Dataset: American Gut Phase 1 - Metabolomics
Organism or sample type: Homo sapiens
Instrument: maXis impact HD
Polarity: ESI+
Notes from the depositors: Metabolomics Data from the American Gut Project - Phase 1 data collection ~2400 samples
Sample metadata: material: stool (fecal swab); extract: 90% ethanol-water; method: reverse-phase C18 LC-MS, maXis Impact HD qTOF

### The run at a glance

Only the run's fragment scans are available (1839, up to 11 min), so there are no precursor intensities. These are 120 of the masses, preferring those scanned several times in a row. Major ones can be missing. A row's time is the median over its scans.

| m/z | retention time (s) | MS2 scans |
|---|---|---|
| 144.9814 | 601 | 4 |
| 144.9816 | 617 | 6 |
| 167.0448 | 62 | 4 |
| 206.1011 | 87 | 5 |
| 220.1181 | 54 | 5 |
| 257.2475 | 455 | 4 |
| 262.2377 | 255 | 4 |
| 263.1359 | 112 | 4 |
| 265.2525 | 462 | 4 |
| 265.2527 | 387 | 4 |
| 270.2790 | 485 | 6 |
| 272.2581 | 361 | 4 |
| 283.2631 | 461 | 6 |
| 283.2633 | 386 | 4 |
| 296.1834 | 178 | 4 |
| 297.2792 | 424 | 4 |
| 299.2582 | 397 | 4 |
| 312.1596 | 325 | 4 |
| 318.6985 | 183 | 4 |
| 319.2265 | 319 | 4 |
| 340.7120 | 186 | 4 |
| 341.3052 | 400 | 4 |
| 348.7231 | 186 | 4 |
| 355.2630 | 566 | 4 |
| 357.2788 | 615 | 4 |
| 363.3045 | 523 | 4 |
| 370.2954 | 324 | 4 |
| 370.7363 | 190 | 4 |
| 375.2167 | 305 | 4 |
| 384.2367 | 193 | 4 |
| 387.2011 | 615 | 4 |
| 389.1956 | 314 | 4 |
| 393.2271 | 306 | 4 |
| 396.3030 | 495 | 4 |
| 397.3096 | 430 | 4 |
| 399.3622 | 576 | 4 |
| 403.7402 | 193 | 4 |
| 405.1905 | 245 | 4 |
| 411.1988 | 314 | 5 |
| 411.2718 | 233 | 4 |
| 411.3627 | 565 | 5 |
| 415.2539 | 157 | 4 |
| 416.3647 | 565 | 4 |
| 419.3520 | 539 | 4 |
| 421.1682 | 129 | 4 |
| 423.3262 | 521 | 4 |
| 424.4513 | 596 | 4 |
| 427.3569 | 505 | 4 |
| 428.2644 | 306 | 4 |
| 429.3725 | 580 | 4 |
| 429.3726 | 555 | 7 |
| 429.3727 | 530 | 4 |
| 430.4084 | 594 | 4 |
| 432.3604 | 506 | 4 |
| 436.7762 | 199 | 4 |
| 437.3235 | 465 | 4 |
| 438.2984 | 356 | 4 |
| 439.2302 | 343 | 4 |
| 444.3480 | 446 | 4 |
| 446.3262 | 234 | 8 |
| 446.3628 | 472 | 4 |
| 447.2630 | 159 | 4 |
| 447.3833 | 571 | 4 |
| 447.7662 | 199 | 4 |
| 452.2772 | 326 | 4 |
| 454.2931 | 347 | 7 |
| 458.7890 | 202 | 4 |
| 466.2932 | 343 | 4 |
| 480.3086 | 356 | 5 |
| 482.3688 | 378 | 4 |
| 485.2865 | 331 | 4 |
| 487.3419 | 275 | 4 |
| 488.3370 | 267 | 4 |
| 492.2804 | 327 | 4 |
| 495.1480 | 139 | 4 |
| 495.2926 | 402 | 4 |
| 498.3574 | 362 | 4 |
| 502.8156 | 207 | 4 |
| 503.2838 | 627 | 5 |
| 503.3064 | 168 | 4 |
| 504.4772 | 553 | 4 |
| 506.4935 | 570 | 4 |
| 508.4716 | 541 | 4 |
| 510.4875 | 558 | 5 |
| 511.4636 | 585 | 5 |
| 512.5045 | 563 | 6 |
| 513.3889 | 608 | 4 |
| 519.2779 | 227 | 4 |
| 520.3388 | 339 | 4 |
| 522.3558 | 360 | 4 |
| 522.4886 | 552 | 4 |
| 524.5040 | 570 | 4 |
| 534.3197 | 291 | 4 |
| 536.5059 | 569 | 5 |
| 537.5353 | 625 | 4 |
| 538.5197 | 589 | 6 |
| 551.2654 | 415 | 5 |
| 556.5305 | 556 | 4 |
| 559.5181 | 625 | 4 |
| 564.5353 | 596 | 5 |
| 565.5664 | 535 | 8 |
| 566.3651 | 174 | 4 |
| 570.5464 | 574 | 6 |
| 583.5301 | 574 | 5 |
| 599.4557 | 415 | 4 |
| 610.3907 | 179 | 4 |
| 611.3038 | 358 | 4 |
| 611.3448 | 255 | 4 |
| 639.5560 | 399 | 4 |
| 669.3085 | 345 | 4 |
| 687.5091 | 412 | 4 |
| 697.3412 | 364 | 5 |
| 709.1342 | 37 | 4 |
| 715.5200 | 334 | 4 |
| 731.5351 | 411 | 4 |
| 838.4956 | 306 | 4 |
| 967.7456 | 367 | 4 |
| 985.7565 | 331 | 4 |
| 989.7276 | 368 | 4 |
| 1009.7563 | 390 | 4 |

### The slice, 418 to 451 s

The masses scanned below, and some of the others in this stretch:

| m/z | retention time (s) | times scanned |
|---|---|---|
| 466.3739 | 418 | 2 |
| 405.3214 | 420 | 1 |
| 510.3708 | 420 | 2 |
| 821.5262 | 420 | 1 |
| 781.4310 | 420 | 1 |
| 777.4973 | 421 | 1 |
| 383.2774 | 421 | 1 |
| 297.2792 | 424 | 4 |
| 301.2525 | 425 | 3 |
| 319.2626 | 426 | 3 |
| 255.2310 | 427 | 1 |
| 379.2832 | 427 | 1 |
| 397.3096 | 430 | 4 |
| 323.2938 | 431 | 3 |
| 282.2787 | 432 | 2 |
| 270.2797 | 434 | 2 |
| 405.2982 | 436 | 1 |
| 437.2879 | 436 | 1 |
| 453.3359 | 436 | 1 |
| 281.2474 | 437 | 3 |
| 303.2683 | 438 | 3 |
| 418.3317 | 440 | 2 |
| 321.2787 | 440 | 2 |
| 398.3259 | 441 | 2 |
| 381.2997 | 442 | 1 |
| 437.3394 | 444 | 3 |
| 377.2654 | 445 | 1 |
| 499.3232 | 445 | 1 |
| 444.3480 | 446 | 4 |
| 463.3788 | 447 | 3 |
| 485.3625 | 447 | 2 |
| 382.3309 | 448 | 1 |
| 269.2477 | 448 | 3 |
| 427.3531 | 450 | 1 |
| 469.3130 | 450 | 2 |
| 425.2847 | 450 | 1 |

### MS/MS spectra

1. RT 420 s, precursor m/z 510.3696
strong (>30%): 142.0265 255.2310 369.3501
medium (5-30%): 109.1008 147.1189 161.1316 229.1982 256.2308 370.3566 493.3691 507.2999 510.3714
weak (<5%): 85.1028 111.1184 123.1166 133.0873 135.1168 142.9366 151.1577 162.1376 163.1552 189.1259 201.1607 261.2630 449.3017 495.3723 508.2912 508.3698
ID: Tentatively CC(C)CCCC(C)C1CCC2C3CC=C4CC(OP(=O)(O)OCCN)CCC4(C)C3CCC12C or a related isomer (C29H52NO4P, [M+H]+). (p = 0.59). Likely class: Steroids and steroid derivatives.
Ranked candidates for C29H52NO4P [M+H]+:
- 0.16 CC(C)CCCC(C)C1CCC2C3CC=C4CC(OP(=O)(O)OCCN)CCC4(C)C3CCC12C
- 0.84 something else
Annotated peaks:
- 109.1008 C8H13+
- 142.0265 C2H9NO4P+
- 161.1316 C12H17+
- 369.3501 C27H45+
- 510.3714 C29H53NO4P+ (precursor)

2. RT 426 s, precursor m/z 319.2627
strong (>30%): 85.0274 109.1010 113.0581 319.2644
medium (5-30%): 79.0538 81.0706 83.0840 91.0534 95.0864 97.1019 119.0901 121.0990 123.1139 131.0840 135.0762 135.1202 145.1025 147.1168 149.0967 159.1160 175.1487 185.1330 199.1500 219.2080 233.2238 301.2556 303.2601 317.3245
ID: Composition C21H35O2+; not identified further. (p = 0.97).
Ranked candidates for C21H34O2 [M+H]+:
- 0.21 3alpha-hydroxy-5alpha-pregnan-20-one, CC(=O)C1CCC2C3CCC4CC(O)CCC4(C)C3CCC12C
- 0.05 Pregn-4-ene-3,20-diol, CC(O)C1CCC2C3CCC4=CC(O)CCC4(C)C3CCC12C
- 0.04 pregnenediol, CC(O)C1CCC2C3CC=C4CC(O)CCC4(C)C3CCC12C
- 0.03 Methasterone, CC1CC2(C)C(CCC3C2CCC2(C)C3CCC2(C)O)CC1=O
- 0.67 something else
Annotated peaks:
- 79.0538 C6H7+
- 81.0706 C6H9+
- 85.0274 C4H5O2+
- 91.0534 C7H7+
- 95.0864 C7H11+
- 97.1019 C7H13+
- 109.1010 C8H13+
- 147.1168 C11H15+
- 149.0967 C10H13O+
- 159.1160 C12H15+
- 175.1487 C13H19+
- 319.2644 C21H35O2+ (precursor)

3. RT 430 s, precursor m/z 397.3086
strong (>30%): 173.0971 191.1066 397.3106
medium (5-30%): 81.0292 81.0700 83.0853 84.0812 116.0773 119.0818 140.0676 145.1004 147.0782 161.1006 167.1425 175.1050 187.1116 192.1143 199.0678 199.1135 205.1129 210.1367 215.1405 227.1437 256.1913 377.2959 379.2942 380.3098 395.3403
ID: Tentative composition C27H41O2+.

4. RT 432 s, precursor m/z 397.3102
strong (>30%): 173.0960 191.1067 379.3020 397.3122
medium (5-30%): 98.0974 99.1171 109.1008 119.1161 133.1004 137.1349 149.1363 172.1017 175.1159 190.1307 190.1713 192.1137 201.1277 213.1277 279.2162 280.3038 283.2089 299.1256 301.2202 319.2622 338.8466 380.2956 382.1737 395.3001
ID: Composition C27H41O2+; not identified further. (p = 0.98).
Annotated peaks:
- 99.1171 C7H15+
- 109.1008 C8H13+
- 133.1004 C10H13+
- 173.0960 C12H13O+
- 191.1067 C12H15O2+
- 192.1137 C12H16O2+•
- 201.1277 C14H17O+
- 213.1277 C15H17O+
- 319.2622 C21H35O2+
- 397.3122 C27H41O2+ (precursor)

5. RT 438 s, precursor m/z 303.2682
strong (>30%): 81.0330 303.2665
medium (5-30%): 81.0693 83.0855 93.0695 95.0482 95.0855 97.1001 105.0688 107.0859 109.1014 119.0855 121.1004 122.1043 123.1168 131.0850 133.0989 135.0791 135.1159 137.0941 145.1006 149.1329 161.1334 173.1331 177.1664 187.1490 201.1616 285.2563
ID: Composition C21H35O+; not identified further. (p = 1.00).
Annotated peaks:
- 81.0330 C5H5O+
- 81.0693 C6H9+
- 83.0855 C6H11+
- 93.0695 C7H9+
- 95.0482 C6H7O+
- 95.0855 C7H11+
- 97.1001 C7H13+
- 107.0859 C8H11+
- 109.1014 C8H13+
- 119.0855 C9H11+
- 121.1004 C9H13+
- 123.1168 C9H15+
- 131.0850 C10H11+
- 135.1159 C10H15+
- 145.1006 C11H13+
- 149.1329 C11H17+
- 173.1331 C13H17+
- 187.1490 C14H19+
- 285.2563 C21H33+
- 303.2665 C21H35O+ (precursor)

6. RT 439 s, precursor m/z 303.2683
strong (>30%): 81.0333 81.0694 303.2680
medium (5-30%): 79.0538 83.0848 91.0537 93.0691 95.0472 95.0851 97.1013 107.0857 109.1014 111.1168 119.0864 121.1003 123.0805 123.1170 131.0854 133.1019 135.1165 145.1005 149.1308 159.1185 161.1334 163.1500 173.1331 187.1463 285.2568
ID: Composition C21H35O+; not identified further. (p = 1.00).
Annotated peaks:
- 79.0538 C6H7+
- 81.0333 C5H5O+
- 81.0694 C6H9+
- 83.0848 C6H11+
- 91.0537 C7H7+
- 93.0691 C7H9+
- 95.0851 C7H11+
- 97.1013 C7H13+
- 107.0857 C8H11+
- 109.1014 C8H13+
- 111.1168 C8H15+
- 119.0864 C9H11+
- 121.1003 C9H13+
- 123.0805 C8H11O+
- 123.1170 C9H15+
- 131.0854 C10H11+
- 133.1019 C10H13+
- 135.1165 C10H15+
- 145.1005 C11H13+
- 173.1331 C13H17+
- 285.2568 C21H33+
- 303.2680 C21H35O+ (precursor)

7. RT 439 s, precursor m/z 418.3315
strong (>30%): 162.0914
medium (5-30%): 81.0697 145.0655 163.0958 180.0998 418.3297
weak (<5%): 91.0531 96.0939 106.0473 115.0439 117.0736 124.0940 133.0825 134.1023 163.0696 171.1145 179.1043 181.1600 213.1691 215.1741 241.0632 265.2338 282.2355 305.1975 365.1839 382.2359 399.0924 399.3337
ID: Likely formula C26H43NO3 ([M+H]+, ion C26H44NO3+). A better scan would help confirm this. (p = 0.76).
Annotated peaks:
- 81.0697 C6H9+
- 145.0655 C10H9O+
- 162.0914 C10H12NO+
- 418.3297 C26H44NO3+ (precursor)

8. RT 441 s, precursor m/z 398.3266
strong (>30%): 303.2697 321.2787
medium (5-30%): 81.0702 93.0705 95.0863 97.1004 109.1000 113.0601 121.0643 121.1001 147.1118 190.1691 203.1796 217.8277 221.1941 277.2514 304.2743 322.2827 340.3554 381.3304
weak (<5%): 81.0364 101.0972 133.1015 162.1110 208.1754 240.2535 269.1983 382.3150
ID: Likely formula C23H40O4 ([M+NH4]+, ion C23H44NO4+). (p = 0.94).
Annotated peaks:
- 81.0702 C6H9+
- 93.0705 C7H9+
- 95.0863 C7H11+
- 97.1004 C7H13+
- 113.0601 C6H9O2+
- 121.0643 C8H9O+
- 121.1001 C9H13+
- 203.1796 C15H23+
- 277.2514 C19H33O+
- 303.2697 C21H35O+
- 321.2787 C21H37O2+

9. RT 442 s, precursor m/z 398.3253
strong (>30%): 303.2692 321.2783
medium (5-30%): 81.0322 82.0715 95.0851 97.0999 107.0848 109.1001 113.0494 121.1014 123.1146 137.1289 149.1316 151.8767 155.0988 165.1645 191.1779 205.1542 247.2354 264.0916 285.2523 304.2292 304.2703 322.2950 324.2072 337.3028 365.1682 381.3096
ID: Composition C23H44NO4+; not identified further. (p = 0.98). Likely class: Prenol lipids.
Annotated peaks:
- 95.0851 C7H11+
- 107.0848 C8H11+
- 109.1001 C8H13+
- 121.1014 C9H13+
- 149.1316 C11H17+
- 165.1645 C12H21+
- 303.2692 C21H35O+
- 321.2783 C21H37O2+

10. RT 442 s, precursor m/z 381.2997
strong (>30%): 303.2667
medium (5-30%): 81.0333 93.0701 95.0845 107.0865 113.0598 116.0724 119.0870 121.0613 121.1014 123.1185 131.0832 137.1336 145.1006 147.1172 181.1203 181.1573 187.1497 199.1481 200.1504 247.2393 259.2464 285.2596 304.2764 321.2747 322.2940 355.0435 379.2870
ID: Comes out with scan 8, and together they fit one molecule, C23H40O4, as [M+NH4]+ there and [M+H]+ here. That would make the ion C23H41O4+.
Ranked candidates for C23H40O4 [M+H]+:
- 0.14 Persin, CCCCCC=CCC=CCCCCCCCC(=O)CC(O)COC(C)=O
- 0.06 COC(=O)C1(C)CCCC2(C)C3CCC(C(C)C)C(CO)C3C(CO)CC12
- 0.80 something else
Annotated peaks:
- 81.0333 C5H5O+
- 93.0701 C7H9+
- 95.0845 C7H11+
- 113.0598 C6H9O2+
- 121.1014 C9H13+
- 145.1006 C11H13+
- 147.1172 C11H15+
- 199.1481 C15H19+
- 303.2667 C21H35O+
- 304.2764 C21H36O+•

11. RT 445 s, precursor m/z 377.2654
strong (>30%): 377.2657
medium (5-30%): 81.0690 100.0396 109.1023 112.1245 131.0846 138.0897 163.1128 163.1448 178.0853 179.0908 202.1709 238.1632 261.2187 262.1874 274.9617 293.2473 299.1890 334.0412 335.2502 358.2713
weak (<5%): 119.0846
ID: Tentative composition C21H38NaO4+. Another ion of the same compound would help confirm this.

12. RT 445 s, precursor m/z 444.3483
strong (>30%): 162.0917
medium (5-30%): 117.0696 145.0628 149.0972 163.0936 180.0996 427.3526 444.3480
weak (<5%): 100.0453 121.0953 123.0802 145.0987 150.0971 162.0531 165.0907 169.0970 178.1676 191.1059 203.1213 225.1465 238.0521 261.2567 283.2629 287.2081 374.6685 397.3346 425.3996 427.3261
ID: Tentative composition C28H46NO3+. A better scan would help confirm this. (p = 0.83).
Annotated peaks:
- 117.0696 C9H9+
- 162.0917 C10H12NO+
- 191.1059 C12H15O2+
- 283.2629 C18H35O2+
- 444.3480 C28H46NO3+ (precursor)

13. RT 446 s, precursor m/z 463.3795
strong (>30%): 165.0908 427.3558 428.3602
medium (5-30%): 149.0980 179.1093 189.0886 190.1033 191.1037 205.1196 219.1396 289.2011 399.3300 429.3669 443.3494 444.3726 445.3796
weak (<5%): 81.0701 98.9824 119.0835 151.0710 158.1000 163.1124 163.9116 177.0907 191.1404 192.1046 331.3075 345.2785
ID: Composition C29H51O4+; not identified further. A better scan would help confirm this. (p = 0.93).
Annotated peaks:
- 163.1124 C11H15O+
- 165.0908 C10H13O2+
- 427.3558 C29H47O2+

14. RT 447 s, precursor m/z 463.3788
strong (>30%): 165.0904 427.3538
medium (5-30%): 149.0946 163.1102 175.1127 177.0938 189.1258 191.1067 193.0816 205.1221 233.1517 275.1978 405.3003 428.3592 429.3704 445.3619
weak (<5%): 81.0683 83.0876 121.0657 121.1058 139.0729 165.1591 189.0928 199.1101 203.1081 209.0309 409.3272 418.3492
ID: Composition C29H51O4+; not identified further. A better scan would help confirm this.

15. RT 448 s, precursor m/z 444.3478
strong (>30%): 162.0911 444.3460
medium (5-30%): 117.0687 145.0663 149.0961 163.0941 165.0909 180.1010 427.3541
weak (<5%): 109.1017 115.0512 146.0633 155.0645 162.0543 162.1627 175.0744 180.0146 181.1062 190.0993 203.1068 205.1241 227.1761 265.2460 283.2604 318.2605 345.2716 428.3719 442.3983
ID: Likely formula C28H45NO3 ([M+H]+, ion C28H46NO3+). (p = 0.76).
Annotated peaks:
- 149.0961 C10H13O+
- 162.0911 C10H12NO+
- 165.0909 C10H13O2+
- 180.1010 C10H14NO2+
- 444.3460 C28H46NO3+ (precursor)

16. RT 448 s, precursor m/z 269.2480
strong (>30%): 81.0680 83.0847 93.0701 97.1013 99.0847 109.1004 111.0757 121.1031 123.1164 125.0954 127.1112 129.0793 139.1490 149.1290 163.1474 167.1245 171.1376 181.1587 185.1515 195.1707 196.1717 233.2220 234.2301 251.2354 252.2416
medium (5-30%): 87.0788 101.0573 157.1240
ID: Small ions: 139.1490 C10H19+, 123.1164 C9H15+, 109.1004 C8H13+, 97.1013 C7H13+, 83.0847 C6H11+.

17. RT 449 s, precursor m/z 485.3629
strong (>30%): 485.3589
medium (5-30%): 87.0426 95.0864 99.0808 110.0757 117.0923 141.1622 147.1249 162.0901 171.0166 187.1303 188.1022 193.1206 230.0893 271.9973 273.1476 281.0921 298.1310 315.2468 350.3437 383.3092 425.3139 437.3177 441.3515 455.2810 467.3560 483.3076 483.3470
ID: Tentative composition C31H49O4+.

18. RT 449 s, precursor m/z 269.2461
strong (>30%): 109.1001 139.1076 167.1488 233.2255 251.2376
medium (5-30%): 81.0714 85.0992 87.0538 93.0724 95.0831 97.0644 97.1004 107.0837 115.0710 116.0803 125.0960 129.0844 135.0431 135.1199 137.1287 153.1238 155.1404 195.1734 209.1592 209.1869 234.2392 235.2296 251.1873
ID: Tentative composition C17H33O2+. Some main peaks are unassigned, so the spectrum may be mixed.

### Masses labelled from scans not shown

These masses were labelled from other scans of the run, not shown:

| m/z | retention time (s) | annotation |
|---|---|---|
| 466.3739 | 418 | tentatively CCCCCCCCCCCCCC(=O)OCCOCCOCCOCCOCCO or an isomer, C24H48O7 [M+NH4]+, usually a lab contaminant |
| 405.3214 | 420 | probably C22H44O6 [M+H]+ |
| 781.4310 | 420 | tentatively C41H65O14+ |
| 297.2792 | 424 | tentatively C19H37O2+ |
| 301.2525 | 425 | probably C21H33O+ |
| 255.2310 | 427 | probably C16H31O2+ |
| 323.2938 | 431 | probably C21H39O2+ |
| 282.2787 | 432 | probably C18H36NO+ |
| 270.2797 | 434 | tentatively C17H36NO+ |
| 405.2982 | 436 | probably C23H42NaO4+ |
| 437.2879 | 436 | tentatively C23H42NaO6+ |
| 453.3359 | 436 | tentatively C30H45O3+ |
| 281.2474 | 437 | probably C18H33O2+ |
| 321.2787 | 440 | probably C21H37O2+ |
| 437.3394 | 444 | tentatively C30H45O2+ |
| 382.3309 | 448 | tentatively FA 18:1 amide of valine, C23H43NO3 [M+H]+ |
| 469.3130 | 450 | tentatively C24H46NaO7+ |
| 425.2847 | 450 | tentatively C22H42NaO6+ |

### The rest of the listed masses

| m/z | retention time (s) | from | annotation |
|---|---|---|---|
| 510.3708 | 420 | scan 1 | tentatively CC(C)CCCC(C)C1CCC2C3CC=C4CC(OP(=O)(O)OCCN)CCC4(C)C3CCC12C or an isomer, C29H52NO4P [M+H]+ |
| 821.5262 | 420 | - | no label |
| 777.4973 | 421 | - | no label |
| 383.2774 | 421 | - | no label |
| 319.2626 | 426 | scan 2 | C21H35O2+ |
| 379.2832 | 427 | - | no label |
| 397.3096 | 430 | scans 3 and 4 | tentatively C27H41O2+ |
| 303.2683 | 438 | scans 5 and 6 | C21H35O+ |
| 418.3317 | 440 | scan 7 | probably C26H43NO3 [M+H]+ |
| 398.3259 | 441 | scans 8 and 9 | probably C23H40O4 [M+NH4]+ |
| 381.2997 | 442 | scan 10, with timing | probably [M+H]+ of the molecule that gives 398.3259 (C23H40O4) |
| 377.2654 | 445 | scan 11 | tentatively C21H38NaO4+ |
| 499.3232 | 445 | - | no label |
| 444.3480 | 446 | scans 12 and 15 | probably C28H45NO3 [M+H]+ |
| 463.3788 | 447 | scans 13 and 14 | probably C29H51O4+ |
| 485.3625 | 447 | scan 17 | tentatively C31H49O4+ |
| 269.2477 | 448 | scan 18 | tentatively C17H33O2+ (the spectrum may be mixed) |
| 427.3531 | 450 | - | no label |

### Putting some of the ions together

- At 441 s, 2 masses probably come from one molecule, C23H40O4: 398.3259 [M+NH4]+ and 381.2997 [M+H]+.